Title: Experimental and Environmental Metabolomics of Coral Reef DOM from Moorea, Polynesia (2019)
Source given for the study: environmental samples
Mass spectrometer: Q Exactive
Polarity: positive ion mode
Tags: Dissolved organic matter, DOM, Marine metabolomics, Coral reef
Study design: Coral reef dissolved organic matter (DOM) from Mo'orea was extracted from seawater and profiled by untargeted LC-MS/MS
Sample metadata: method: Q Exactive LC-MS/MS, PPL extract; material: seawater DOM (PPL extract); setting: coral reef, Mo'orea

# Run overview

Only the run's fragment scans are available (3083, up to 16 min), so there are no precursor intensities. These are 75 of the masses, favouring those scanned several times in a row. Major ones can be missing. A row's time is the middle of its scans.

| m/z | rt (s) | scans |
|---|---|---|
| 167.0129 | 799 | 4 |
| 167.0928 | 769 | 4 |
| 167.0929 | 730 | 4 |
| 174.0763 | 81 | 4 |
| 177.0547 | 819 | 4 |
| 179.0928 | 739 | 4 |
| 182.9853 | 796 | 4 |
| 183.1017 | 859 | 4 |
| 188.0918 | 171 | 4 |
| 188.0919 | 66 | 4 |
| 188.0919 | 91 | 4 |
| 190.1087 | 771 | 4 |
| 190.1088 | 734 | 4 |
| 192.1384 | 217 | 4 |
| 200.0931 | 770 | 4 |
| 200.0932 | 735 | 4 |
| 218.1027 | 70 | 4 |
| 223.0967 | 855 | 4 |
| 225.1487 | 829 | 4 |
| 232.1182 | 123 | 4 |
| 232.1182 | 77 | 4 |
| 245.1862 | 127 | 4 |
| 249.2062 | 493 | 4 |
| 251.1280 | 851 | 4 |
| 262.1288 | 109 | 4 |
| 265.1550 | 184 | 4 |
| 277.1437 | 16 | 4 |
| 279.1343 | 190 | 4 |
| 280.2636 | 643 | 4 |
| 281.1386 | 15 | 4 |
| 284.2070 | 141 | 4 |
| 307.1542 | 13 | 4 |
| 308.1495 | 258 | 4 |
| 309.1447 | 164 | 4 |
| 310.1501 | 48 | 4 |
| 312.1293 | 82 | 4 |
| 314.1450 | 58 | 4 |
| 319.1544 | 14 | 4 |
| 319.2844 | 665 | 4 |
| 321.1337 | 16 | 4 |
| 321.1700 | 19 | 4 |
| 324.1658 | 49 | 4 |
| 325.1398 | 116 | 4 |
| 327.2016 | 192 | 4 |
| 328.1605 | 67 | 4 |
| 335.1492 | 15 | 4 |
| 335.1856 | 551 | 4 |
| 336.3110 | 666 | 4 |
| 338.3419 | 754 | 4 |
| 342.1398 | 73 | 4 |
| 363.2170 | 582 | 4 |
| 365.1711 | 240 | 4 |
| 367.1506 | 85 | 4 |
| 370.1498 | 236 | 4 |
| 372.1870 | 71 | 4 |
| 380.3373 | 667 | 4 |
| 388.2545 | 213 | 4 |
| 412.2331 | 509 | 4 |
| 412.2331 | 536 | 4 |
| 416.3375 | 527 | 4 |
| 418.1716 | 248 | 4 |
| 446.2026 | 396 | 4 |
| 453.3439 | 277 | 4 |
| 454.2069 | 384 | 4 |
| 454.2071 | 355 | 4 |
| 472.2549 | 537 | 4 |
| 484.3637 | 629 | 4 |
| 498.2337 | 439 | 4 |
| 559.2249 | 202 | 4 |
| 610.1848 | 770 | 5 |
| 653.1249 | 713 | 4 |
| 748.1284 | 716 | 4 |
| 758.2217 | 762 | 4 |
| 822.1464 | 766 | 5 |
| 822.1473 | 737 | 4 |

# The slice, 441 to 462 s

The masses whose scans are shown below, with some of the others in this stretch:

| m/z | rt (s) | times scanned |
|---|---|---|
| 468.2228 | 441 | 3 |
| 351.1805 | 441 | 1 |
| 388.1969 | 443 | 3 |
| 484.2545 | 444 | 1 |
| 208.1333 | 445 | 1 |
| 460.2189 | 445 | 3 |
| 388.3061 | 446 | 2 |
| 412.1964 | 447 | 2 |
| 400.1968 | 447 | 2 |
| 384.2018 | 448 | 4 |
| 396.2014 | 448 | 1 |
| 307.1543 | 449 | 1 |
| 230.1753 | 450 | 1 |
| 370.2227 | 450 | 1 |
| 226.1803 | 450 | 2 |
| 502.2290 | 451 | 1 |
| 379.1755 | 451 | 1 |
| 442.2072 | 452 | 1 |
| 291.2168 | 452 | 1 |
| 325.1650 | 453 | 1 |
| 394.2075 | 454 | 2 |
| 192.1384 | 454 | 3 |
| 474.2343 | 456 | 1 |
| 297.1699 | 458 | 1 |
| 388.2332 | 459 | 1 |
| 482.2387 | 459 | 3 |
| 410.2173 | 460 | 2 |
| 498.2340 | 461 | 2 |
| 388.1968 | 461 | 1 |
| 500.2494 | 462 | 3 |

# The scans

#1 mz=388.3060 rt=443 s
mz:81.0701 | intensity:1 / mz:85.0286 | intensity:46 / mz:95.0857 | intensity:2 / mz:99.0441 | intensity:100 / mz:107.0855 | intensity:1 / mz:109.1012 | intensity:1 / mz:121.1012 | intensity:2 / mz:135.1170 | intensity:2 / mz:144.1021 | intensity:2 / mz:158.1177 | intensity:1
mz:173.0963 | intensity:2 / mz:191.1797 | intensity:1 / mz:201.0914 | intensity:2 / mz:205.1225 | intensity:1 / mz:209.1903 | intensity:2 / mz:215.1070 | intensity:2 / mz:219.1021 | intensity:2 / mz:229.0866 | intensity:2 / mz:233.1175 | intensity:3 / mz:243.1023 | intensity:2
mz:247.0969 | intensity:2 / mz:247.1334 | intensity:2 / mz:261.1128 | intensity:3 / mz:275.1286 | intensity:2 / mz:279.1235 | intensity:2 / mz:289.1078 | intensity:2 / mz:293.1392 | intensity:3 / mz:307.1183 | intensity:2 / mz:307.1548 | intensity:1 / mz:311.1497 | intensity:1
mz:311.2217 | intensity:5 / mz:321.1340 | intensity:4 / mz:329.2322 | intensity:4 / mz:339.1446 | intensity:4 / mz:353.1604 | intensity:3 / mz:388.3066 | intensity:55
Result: acylcarnitine; CAR 14:0;O; C21H41NO5; [M+H]+.
Annotated peaks:
- 85.0286 = C4H5O2+
- 99.0441 = C5H7O2+
- 311.2217 = C18H31O4+
- 388.3066 = C21H42NO5+ (precursor)

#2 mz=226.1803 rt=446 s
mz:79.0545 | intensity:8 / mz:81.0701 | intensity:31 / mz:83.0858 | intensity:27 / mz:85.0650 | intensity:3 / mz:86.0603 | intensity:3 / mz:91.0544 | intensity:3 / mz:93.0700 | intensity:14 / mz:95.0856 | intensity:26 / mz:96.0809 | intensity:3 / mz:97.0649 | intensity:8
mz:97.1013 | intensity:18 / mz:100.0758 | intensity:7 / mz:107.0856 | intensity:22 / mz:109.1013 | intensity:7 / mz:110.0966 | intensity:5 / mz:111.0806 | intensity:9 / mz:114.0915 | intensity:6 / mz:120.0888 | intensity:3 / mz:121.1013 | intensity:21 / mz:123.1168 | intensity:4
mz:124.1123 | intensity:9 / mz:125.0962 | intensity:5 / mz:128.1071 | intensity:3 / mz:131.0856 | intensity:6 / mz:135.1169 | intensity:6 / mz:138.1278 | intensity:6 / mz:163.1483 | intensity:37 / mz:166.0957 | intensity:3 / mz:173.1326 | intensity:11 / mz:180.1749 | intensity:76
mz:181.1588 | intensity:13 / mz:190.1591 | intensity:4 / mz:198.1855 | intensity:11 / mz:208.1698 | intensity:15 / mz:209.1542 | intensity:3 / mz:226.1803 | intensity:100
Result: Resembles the [M+H-H2O]+ spectrum of Brassylic acid (O=C(O)CCCCCCCCCCCC(=O)O, m/z 227.1642); the precursor differs by +HN -O. That gives C13H24NO2+. Most simply O replaced by NH (such as acid to amide), position undetermined. The formula is firmer than the structure.
Annotated peaks:
- 79.0545 = C6H7+
- 81.0701 = C6H9+
- 83.0858 = C6H11+
- 85.0650 = C5H9O+
- 91.0544 = C7H7+
- 93.0700 = C7H9+
- 95.0856 = C7H11+
- 96.0809 = C6H10N+
- 97.0649 = C6H9O+
- 97.1013 = C7H13+
- 100.0758 = C5H10NO+
- 107.0856 = C8H11+
- 109.1013 = C8H13+
- 110.0966 = C7H12N+
- 111.0806 = C7H11O+
- 114.0915 = C6H12NO+
- 121.1013 = C9H13+
- 123.1168 = C9H15+
- 124.1123 = C8H14N+
- 125.0962 = C8H13O+
- 128.1071 = C7H14NO+
- 131.0856 = C10H11+
- 135.1169 = C10H15+
- 138.1278 = C9H16N+
- 163.1483 = C12H19+
- 173.1326 = C13H17+
- 180.1749 = C12H22N+
- 181.1588 = C12H21O+
- 190.1591 = C13H20N+
- 208.1698 = C13H22NO+
- 209.1542 = C13H21O2+
- 226.1803 = C13H24NO2+ (precursor)

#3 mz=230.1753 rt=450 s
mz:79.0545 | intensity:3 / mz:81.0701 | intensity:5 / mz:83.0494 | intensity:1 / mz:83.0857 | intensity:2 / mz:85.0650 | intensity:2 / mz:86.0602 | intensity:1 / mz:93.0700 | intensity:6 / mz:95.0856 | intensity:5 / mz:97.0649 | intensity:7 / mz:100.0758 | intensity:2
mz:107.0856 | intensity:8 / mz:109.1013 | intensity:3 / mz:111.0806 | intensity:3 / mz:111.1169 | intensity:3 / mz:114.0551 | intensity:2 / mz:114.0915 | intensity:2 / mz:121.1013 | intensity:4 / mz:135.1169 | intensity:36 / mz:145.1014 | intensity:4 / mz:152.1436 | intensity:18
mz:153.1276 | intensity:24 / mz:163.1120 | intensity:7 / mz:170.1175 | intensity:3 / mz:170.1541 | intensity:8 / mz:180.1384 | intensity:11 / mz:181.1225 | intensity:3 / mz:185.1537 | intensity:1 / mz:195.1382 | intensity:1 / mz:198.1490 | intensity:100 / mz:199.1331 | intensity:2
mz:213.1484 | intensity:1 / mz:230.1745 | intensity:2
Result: C12H24NO3+; most likely C12H23NO3 as [M+H]+. No structure assigned. (p = 1.00). Likely class: Fatty Acyls.
Annotated peaks:
- 81.0701 = C6H9+
- 93.0700 = C7H9+
- 95.0856 = C7H11+
- 97.0649 = C6H9O+
- 107.0856 = C8H11+
- 135.1169 = C10H15+
- 152.1436 = C10H18N+
- 153.1276 = C10H17O+
- 163.1120 = C11H15O+
- 170.1541 = C10H20NO+
- 180.1384 = C11H18NO+
- 198.1490 = C11H20NO2+
- 230.1745 = C12H24NO3+ (precursor)

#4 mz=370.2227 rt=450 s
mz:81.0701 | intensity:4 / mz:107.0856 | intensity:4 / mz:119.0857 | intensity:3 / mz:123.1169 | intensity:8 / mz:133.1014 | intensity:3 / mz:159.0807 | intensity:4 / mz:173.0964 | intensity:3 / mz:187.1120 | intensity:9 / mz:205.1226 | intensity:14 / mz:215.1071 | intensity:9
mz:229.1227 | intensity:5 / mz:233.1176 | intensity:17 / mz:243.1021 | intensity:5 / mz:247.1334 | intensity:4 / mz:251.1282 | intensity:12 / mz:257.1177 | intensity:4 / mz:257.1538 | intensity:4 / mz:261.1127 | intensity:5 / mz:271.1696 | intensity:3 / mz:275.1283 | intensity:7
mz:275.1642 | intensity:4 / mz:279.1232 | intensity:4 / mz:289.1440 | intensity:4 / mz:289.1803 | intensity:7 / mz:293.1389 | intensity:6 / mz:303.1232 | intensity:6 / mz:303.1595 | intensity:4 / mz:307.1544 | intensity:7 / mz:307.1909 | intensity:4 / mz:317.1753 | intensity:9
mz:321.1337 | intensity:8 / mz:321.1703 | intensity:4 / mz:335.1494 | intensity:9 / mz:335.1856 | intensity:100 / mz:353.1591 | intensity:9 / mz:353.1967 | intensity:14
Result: C19H32NO6+; most likely C19H28O6 as [M+NH4]+. No structure assigned. (p = 0.98).
Annotated peaks:
- 81.0701 = C6H9+
- 123.1169 = C9H15+
- 187.1120 = C13H15O+
- 205.1226 = C13H17O2+
- 251.1282 = C14H19O4+
- 257.1177 = C16H17O3+
- 275.1283 = C16H19O4+
- 289.1440 = C17H21O4+
- 289.1803 = C18H25O3+
- 293.1389 = C16H21O5+
- 303.1595 = C18H23O4+
- 307.1544 = C17H23O5+
- 307.1909 = C18H27O4+
- 317.1753 = C19H25O4+
- 335.1856 = C19H27O5+
- 353.1967 = C19H29O6+

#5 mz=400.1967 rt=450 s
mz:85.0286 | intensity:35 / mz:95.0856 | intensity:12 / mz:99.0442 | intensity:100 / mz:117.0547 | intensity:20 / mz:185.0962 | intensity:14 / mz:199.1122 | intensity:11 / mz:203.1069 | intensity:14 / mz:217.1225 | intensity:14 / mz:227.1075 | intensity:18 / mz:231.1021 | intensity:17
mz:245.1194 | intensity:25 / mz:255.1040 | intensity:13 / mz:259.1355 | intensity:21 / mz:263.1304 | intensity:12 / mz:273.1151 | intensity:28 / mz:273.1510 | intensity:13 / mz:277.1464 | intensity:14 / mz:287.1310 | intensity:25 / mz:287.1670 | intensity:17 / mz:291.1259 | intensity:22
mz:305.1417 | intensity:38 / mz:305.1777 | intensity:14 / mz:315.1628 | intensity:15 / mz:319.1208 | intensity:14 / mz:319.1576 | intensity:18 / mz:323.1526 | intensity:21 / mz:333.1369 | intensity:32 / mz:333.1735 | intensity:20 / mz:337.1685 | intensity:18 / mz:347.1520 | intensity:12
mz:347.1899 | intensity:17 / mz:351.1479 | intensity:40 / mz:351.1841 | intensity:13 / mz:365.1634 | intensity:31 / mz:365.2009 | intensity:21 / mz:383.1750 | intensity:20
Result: Composition C19H30NO8+; not identified further. This scan alone may not settle the call.

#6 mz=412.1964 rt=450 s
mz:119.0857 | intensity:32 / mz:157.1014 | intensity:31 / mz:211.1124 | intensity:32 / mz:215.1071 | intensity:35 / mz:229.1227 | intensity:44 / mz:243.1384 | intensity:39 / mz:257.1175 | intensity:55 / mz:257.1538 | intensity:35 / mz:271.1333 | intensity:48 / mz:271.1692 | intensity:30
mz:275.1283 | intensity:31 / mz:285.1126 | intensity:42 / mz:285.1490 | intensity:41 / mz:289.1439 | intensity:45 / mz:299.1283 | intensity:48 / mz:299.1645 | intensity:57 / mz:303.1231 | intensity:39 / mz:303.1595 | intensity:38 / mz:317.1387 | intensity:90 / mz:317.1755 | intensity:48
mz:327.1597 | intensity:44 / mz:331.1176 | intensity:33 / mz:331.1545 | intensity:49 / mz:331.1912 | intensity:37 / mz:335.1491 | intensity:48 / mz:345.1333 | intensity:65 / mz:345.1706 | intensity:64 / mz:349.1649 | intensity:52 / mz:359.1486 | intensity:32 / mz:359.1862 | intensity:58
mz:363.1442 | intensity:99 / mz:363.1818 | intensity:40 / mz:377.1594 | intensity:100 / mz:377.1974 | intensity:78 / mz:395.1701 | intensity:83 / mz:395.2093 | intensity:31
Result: C20H30NO8+; most likely C20H26O8 as [M+NH4]+. No structure assigned. (p = 0.97).
Annotated peaks:
- 119.0857 = C9H11+
- 157.1014 = C12H13+
- 211.1124 = C15H15O+
- 215.1071 = C14H15O2+
- 229.1227 = C15H17O2+
- 243.1384 = C16H19O2+
- 257.1538 = C17H21O2+
- 271.1333 = C17H19O3+
- 271.1692 = C18H23O2+
- 275.1283 = C16H19O4+
- 285.1126 = C17H17O4+
- 285.1490 = C18H21O3+
- 289.1439 = C17H21O4+
- 299.1283 = C18H19O4+
- 299.1645 = C19H23O3+
- 303.1231 = C17H19O5+
- 303.1595 = C18H23O4+
- 317.1387 = C18H21O5+
- 317.1755 = C19H25O4+
- 331.1176 = C18H19O6+
- 331.1545 = C19H23O5+
- 335.1491 = C18H23O6+
- 345.1333 = C19H21O6+
- 349.1649 = C19H25O6+
- 359.1486 = C20H23O6+
- 363.1442 = C19H23O7+
- 377.1594 = C20H25O7+
- 395.1701 = C20H27O8+

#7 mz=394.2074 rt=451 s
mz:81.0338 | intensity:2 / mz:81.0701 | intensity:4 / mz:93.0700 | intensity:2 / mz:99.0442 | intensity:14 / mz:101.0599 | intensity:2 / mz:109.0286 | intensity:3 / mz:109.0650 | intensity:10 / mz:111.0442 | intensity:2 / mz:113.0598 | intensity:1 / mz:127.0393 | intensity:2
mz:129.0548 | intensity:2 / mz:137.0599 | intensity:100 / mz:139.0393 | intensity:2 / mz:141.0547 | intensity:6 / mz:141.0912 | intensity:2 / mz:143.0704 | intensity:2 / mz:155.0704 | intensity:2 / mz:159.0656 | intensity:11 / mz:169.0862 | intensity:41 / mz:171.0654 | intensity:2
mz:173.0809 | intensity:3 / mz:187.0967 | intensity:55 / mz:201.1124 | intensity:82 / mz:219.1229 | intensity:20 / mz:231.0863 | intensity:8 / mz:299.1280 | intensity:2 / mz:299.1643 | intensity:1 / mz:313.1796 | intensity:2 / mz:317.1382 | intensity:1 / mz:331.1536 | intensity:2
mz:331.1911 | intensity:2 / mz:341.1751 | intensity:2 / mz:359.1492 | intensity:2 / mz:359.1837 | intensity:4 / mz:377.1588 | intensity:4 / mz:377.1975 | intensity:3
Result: C17H32NO9+; most likely C17H28O9 as [M+NH4]+. No structure assigned. (p = 0.98).
Annotated peaks:
- 99.0442 = C5H7O2+
- 109.0650 = C7H9O+
- 137.0599 = C8H9O2+
- 141.0547 = C7H9O3+
- 159.0656 = C7H11O4+
- 169.0862 = C9H13O3+
- 187.0967 = C9H15O4+
- 201.1124 = C10H17O4+
- 219.1229 = C10H19O5+
- 231.0863 = C10H15O6+

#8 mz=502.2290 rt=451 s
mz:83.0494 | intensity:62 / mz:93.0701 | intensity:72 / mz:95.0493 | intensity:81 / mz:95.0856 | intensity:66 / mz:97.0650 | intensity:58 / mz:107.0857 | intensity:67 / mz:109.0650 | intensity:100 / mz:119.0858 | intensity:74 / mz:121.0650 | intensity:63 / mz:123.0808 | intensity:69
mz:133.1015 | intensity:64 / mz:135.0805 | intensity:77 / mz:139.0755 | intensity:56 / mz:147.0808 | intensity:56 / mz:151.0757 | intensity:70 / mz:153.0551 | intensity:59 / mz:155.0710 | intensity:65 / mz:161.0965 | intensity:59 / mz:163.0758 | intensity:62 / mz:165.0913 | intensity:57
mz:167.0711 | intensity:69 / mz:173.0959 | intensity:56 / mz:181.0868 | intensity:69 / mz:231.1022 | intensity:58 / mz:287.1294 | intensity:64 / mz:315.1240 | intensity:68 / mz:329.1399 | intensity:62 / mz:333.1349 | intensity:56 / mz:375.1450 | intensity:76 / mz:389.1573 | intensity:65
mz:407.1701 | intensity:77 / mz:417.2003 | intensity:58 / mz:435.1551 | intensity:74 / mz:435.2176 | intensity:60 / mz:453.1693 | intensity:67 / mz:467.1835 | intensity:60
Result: Best ion formula, uncertain: C23H36NO11+. Another ion of the same compound would help confirm this. (p = 0.73).
Annotated peaks:
- 83.0494 = C5H7O+
- 93.0701 = C7H9+
- 95.0493 = C6H7O+
- 95.0856 = C7H11+
- 97.0650 = C6H9O+
- 107.0857 = C8H11+
- 109.0650 = C7H9O+
- 119.0858 = C9H11+
- 121.0650 = C8H9O+
- 123.0808 = C8H11O+
- 133.1015 = C10H13+
- 135.0805 = C9H11O+
- 139.0755 = C8H11O2+
- 147.0808 = C10H11O+
- 151.0757 = C9H11O2+
- 153.0551 = C8H9O3+
- 155.0710 = C8H11O3+
- 161.0965 = C11H13O+
- 163.0758 = C10H11O2+
- 165.0913 = C10H13O2+
- 167.0711 = C9H11O3+
- 173.0959 = C12H13O+
- 181.0868 = C10H13O3+
- 231.1022 = C14H15O3+
- 375.1450 = C20H23O7+
- 407.1701 = C21H27O8+
- 417.2003 = C19H31NO9+•

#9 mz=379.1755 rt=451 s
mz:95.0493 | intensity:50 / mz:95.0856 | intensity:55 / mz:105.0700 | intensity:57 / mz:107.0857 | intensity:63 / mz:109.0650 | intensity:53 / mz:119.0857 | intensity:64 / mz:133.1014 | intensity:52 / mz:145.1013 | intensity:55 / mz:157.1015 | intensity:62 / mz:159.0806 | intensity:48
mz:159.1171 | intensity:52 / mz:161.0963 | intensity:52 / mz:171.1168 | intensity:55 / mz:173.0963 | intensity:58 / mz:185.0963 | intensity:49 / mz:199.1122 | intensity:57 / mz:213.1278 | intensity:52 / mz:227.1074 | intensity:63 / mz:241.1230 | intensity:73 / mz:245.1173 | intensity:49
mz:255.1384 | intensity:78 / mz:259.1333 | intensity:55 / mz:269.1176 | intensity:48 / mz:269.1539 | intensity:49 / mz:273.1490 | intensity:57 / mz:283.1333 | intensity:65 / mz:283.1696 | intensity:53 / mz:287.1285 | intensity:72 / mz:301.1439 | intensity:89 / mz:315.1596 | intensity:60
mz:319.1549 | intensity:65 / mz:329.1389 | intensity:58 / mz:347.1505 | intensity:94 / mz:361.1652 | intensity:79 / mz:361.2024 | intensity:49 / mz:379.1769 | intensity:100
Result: C20H27O7+; most likely C20H26O7 as [M+H]+. No structure assigned. (p = 0.88).
Annotated peaks:
- 95.0493 = C6H7O+
- 95.0856 = C7H11+
- 105.0700 = C8H9+
- 107.0857 = C8H11+
- 109.0650 = C7H9O+
- 119.0857 = C9H11+
- 133.1014 = C10H13+
- 145.1013 = C11H13+
- 157.1015 = C12H13+
- 159.0806 = C11H11O+
- 159.1171 = C12H15+
- 161.0963 = C11H13O+
- 171.1168 = C13H15+
- 173.0963 = C12H13O+
- 185.0963 = C13H13O+
- 199.1122 = C14H15O+
- 213.1278 = C15H17O+
- 227.1074 = C15H15O2+
- 241.1230 = C16H17O2+
- 245.1173 = C15H17O3+
- 255.1384 = C17H19O2+
- 259.1333 = C16H19O3+
- 269.1176 = C17H17O3+
- 269.1539 = C18H21O2+
- 273.1490 = C17H21O3+
- 283.1333 = C18H19O3+
- 283.1696 = C19H23O2+
- 287.1285 = C17H19O4+
- 301.1439 = C18H21O4+
- 315.1596 = C19H23O4+
- 319.1549 = C18H23O5+
- 329.1389 = C19H21O5+
- 361.1652 = C20H25O6+
- 379.1769 = C20H27O7+ (precursor)

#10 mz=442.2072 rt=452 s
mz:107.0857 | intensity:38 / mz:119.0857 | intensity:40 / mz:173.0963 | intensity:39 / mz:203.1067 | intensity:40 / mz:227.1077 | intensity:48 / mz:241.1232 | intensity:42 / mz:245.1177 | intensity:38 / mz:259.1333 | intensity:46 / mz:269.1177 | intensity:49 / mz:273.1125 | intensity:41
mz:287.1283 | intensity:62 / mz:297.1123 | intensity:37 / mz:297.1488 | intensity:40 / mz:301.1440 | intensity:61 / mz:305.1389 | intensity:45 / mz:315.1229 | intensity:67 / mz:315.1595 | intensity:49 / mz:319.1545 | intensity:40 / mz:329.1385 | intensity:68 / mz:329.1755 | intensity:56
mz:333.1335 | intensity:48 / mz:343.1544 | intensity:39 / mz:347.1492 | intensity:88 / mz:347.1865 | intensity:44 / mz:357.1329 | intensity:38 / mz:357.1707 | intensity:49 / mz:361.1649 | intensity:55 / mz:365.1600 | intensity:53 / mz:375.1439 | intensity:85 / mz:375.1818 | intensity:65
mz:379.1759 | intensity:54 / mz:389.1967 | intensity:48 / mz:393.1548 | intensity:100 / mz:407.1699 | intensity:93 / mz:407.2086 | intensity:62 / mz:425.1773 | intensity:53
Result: C21H32NO9+; most likely C21H28O9 as [M+NH4]+. No structure assigned. (p = 0.95).
Annotated peaks:
- 107.0857 = C8H11+
- 119.0857 = C9H11+
- 173.0963 = C12H13O+
- 203.1067 = C13H15O2+
- 227.1077 = C15H15O2+
- 241.1232 = C16H17O2+
- 245.1177 = C15H17O3+
- 259.1333 = C16H19O3+
- 297.1123 = C18H17O4+
- 297.1488 = C19H21O3+
- 301.1440 = C18H21O4+
- 305.1389 = C17H21O5+
- 315.1229 = C18H19O5+
- 315.1595 = C19H23O4+
- 319.1545 = C18H23O5+
- 329.1385 = C19H21O5+
- 329.1755 = C20H25O4+
- 333.1335 = C18H21O6+
- 343.1544 = C20H23O5+
- 347.1492 = C19H23O6+
- 347.1865 = C20H27O5+
- 357.1329 = C20H21O6+
- 361.1649 = C20H25O6+
- 365.1600 = C19H25O7+
- 375.1439 = C20H23O7+
- 379.1759 = C20H27O7+
- 393.1548 = C20H25O8+
- 407.1699 = C21H27O8+

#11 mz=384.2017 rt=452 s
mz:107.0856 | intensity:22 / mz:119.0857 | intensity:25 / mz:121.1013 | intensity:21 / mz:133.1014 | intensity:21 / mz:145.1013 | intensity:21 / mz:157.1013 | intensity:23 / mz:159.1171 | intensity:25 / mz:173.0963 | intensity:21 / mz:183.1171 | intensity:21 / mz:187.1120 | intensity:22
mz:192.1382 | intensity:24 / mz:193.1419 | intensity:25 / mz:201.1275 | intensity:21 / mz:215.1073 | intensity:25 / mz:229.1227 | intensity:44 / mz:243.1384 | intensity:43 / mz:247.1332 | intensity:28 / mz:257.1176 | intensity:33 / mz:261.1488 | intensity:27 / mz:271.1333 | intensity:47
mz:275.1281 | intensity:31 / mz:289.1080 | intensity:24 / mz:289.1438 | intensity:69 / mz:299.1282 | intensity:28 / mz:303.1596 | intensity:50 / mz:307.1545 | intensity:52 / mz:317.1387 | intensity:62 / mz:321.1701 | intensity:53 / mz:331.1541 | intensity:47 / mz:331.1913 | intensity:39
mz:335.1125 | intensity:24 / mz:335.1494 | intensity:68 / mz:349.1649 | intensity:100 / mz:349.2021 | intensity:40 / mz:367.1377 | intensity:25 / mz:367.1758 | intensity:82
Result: Composition C19H30NO7+; not identified further. (p = 1.00).
Annotated peaks:
- 107.0856 = C8H11+
- 119.0857 = C9H11+
- 121.1013 = C9H13+
- 133.1014 = C10H13+
- 145.1013 = C11H13+
- 157.1013 = C12H13+
- 159.1171 = C12H15+
- 173.0963 = C12H13O+
- 183.1171 = C14H15+
- 187.1120 = C13H15O+
- 192.1382 = C12H18NO+
- 201.1275 = C14H17O+
- 243.1384 = C16H19O2+
- 247.1332 = C15H19O3+
- 257.1176 = C16H17O3+
- 261.1488 = C16H21O3+
- 271.1333 = C17H19O3+
- 275.1281 = C16H19O4+
- 289.1080 = C16H17O5+
- 289.1438 = C17H21O4+
- 299.1282 = C18H19O4+
- 303.1596 = C18H23O4+
- 307.1545 = C17H23O5+
- 317.1387 = C18H21O5+
- 321.1701 = C18H25O5+
- 331.1541 = C19H23O5+
- 335.1494 = C18H23O6+
- 349.1649 = C19H25O6+
- 367.1758 = C19H27O7+

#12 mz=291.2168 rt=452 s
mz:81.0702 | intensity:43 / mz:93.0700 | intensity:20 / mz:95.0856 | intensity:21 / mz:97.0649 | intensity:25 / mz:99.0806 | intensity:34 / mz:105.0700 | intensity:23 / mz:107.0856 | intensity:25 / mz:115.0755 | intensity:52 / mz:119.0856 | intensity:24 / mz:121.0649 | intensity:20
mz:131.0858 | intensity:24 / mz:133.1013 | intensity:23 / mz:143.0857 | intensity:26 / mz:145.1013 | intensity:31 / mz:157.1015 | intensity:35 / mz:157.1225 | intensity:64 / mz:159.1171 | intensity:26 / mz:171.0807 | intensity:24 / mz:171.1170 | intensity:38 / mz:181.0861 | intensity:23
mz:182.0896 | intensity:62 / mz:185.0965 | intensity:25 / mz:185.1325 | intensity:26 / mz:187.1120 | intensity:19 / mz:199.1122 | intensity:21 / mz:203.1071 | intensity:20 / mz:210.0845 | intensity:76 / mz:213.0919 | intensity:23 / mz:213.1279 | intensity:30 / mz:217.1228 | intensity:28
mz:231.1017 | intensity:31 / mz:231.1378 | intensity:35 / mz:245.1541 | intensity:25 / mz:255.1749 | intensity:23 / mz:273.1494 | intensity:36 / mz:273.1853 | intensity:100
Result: Best ion formula, uncertain: C15H31O5+. This scan alone may not settle the call. Some main peaks are unassigned, so the spectrum may be mixed.

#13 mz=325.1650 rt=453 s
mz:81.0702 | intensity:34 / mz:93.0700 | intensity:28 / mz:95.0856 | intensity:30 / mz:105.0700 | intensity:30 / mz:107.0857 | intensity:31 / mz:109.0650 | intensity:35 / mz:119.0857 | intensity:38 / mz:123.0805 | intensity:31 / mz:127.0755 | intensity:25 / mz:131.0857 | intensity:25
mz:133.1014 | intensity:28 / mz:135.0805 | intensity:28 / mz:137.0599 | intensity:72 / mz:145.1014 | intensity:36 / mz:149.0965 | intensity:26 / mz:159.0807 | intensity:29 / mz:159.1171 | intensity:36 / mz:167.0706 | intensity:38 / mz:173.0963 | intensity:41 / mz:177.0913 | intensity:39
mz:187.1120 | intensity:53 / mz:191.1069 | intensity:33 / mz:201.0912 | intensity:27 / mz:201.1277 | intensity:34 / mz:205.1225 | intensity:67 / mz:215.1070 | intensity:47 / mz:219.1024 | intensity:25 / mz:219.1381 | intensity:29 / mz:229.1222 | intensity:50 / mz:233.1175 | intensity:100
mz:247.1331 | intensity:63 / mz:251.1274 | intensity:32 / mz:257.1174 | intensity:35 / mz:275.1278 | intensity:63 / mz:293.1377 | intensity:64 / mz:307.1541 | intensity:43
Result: C17H25O6+; most likely C17H24O6 as [M+H]+. No structure assigned. (p = 0.84).
Annotated peaks:
- 81.0702 = C6H9+
- 93.0700 = C7H9+
- 95.0856 = C7H11+
- 105.0700 = C8H9+
- 107.0857 = C8H11+
- 109.0650 = C7H9O+
- 119.0857 = C9H11+
- 123.0805 = C8H11O+
- 127.0755 = C7H11O2+
- 131.0857 = C10H11+
- 133.1014 = C10H13+
- 135.0805 = C9H11O+
- 137.0599 = C8H9O2+
- 145.1014 = C11H13+
- 149.0965 = C10H13O+
- 159.0807 = C11H11O+
- 159.1171 = C12H15+
- 167.0706 = C9H11O3+
- 173.0963 = C12H13O+
- 177.0913 = C11H13O2+
- 187.1120 = C13H15O+
- 191.1069 = C12H15O2+
- 201.1277 = C14H17O+
- 205.1225 = C13H17O2+
- 215.1070 = C14H15O2+
- 219.1024 = C13H15O3+
- 219.1381 = C14H19O2+
- 229.1222 = C15H17O2+
- 233.1175 = C14H17O3+
- 247.1331 = C15H19O3+
- 251.1274 = C14H19O4+
- 257.1174 = C16H17O3+
- 275.1278 = C16H19O4+
- 307.1541 = C17H23O5+

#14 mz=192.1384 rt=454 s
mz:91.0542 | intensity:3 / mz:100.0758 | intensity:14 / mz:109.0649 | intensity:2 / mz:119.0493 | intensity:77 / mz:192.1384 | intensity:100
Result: Best structure, with high confidence: DEET, CCN(CC)C(=O)c1cccc(C)c1 (C12H17NO, [M+H]+). (p = 0.94). Likely class: Benzene and substituted derivatives.
Possible structures for C12H17NO [M+H]+ (probability):
- DEET, CCN(CC)C(=O)c1cccc(C)c1: 94%
- none of these: 6%
Annotated peaks:
- 100.0758 = C5H10NO+
- 119.0493 = C8H7O+
- 192.1384 = C12H18NO+ (precursor)

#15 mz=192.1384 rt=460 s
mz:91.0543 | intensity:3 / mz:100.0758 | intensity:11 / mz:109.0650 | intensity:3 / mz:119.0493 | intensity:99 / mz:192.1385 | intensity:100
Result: Best structure, with high confidence: DEET, CCN(CC)C(=O)c1cccc(C)c1 (C12H17NO, [M+H]+). (p = 0.94). Likely class: Benzene and substituted derivatives.
Possible structures for C12H17NO [M+H]+ (probability):
- DEET, CCN(CC)C(=O)c1cccc(C)c1: 94%
- none of these: 6%
Annotated peaks:
- 100.0758 = C5H10NO+
- 119.0493 = C8H7O+
- 192.1385 = C12H18NO+ (precursor)

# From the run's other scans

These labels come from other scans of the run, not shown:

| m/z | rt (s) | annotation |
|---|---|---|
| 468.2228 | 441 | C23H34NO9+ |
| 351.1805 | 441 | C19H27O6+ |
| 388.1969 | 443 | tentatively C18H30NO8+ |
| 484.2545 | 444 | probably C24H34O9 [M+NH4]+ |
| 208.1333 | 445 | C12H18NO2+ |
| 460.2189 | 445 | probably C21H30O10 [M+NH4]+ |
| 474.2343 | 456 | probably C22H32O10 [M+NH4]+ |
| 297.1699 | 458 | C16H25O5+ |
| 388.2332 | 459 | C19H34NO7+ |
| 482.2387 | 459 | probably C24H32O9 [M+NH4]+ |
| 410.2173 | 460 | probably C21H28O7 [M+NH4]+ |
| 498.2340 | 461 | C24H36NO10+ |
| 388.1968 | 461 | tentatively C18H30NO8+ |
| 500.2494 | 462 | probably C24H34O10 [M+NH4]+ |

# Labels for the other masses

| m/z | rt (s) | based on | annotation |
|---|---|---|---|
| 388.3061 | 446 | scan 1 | CAR 14:0;O, C21H41NO5 [M+H]+ |
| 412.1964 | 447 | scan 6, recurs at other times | probably C20H26O8 [M+NH4]+ (perhaps background, or a peak's tail) |
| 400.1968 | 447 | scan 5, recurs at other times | probably C19H30NO8+ (perhaps background, or a peak's tail) |
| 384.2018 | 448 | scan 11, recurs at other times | C19H30NO7+ (perhaps background, or a peak's tail) |
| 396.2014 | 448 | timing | probably [M+NH4]+ of the molecule that gives 379.1755 (C20H26O7) |
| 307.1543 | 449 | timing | probably [M+H-H2O]+ of the molecule that gives 325.1650 (C17H24O6) |
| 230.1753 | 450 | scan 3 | probably C12H23NO3 [M+H]+ |
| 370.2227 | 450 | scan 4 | probably C19H28O6 [M+NH4]+ |
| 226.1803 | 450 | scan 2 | C13H24NO2+ |
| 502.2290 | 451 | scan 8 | tentatively C23H36NO11+ |
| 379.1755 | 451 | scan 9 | probably C20H26O7 [M+H]+ |
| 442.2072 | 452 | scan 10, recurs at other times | probably C21H28O9 [M+NH4]+ (perhaps background, or a peak's tail) |
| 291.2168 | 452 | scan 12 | tentatively C15H31O5+ (the spectrum may be mixed) |
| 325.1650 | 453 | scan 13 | probably C17H24O6 [M+H]+ |
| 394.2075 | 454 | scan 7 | probably C17H28O9 [M+NH4]+ |
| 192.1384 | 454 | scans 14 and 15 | DEET, C12H17NO [M+H]+ |

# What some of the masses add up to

- At 451 s, 2 masses probably come from one molecule, C20H26O7: 379.1755 [M+H]+ and 396.2014 [M+NH4]+.
- At 453 s, 2 masses probably come from one molecule, C17H24O6: 325.1650 [M+H]+ and 307.1543 [M+H-H2O]+.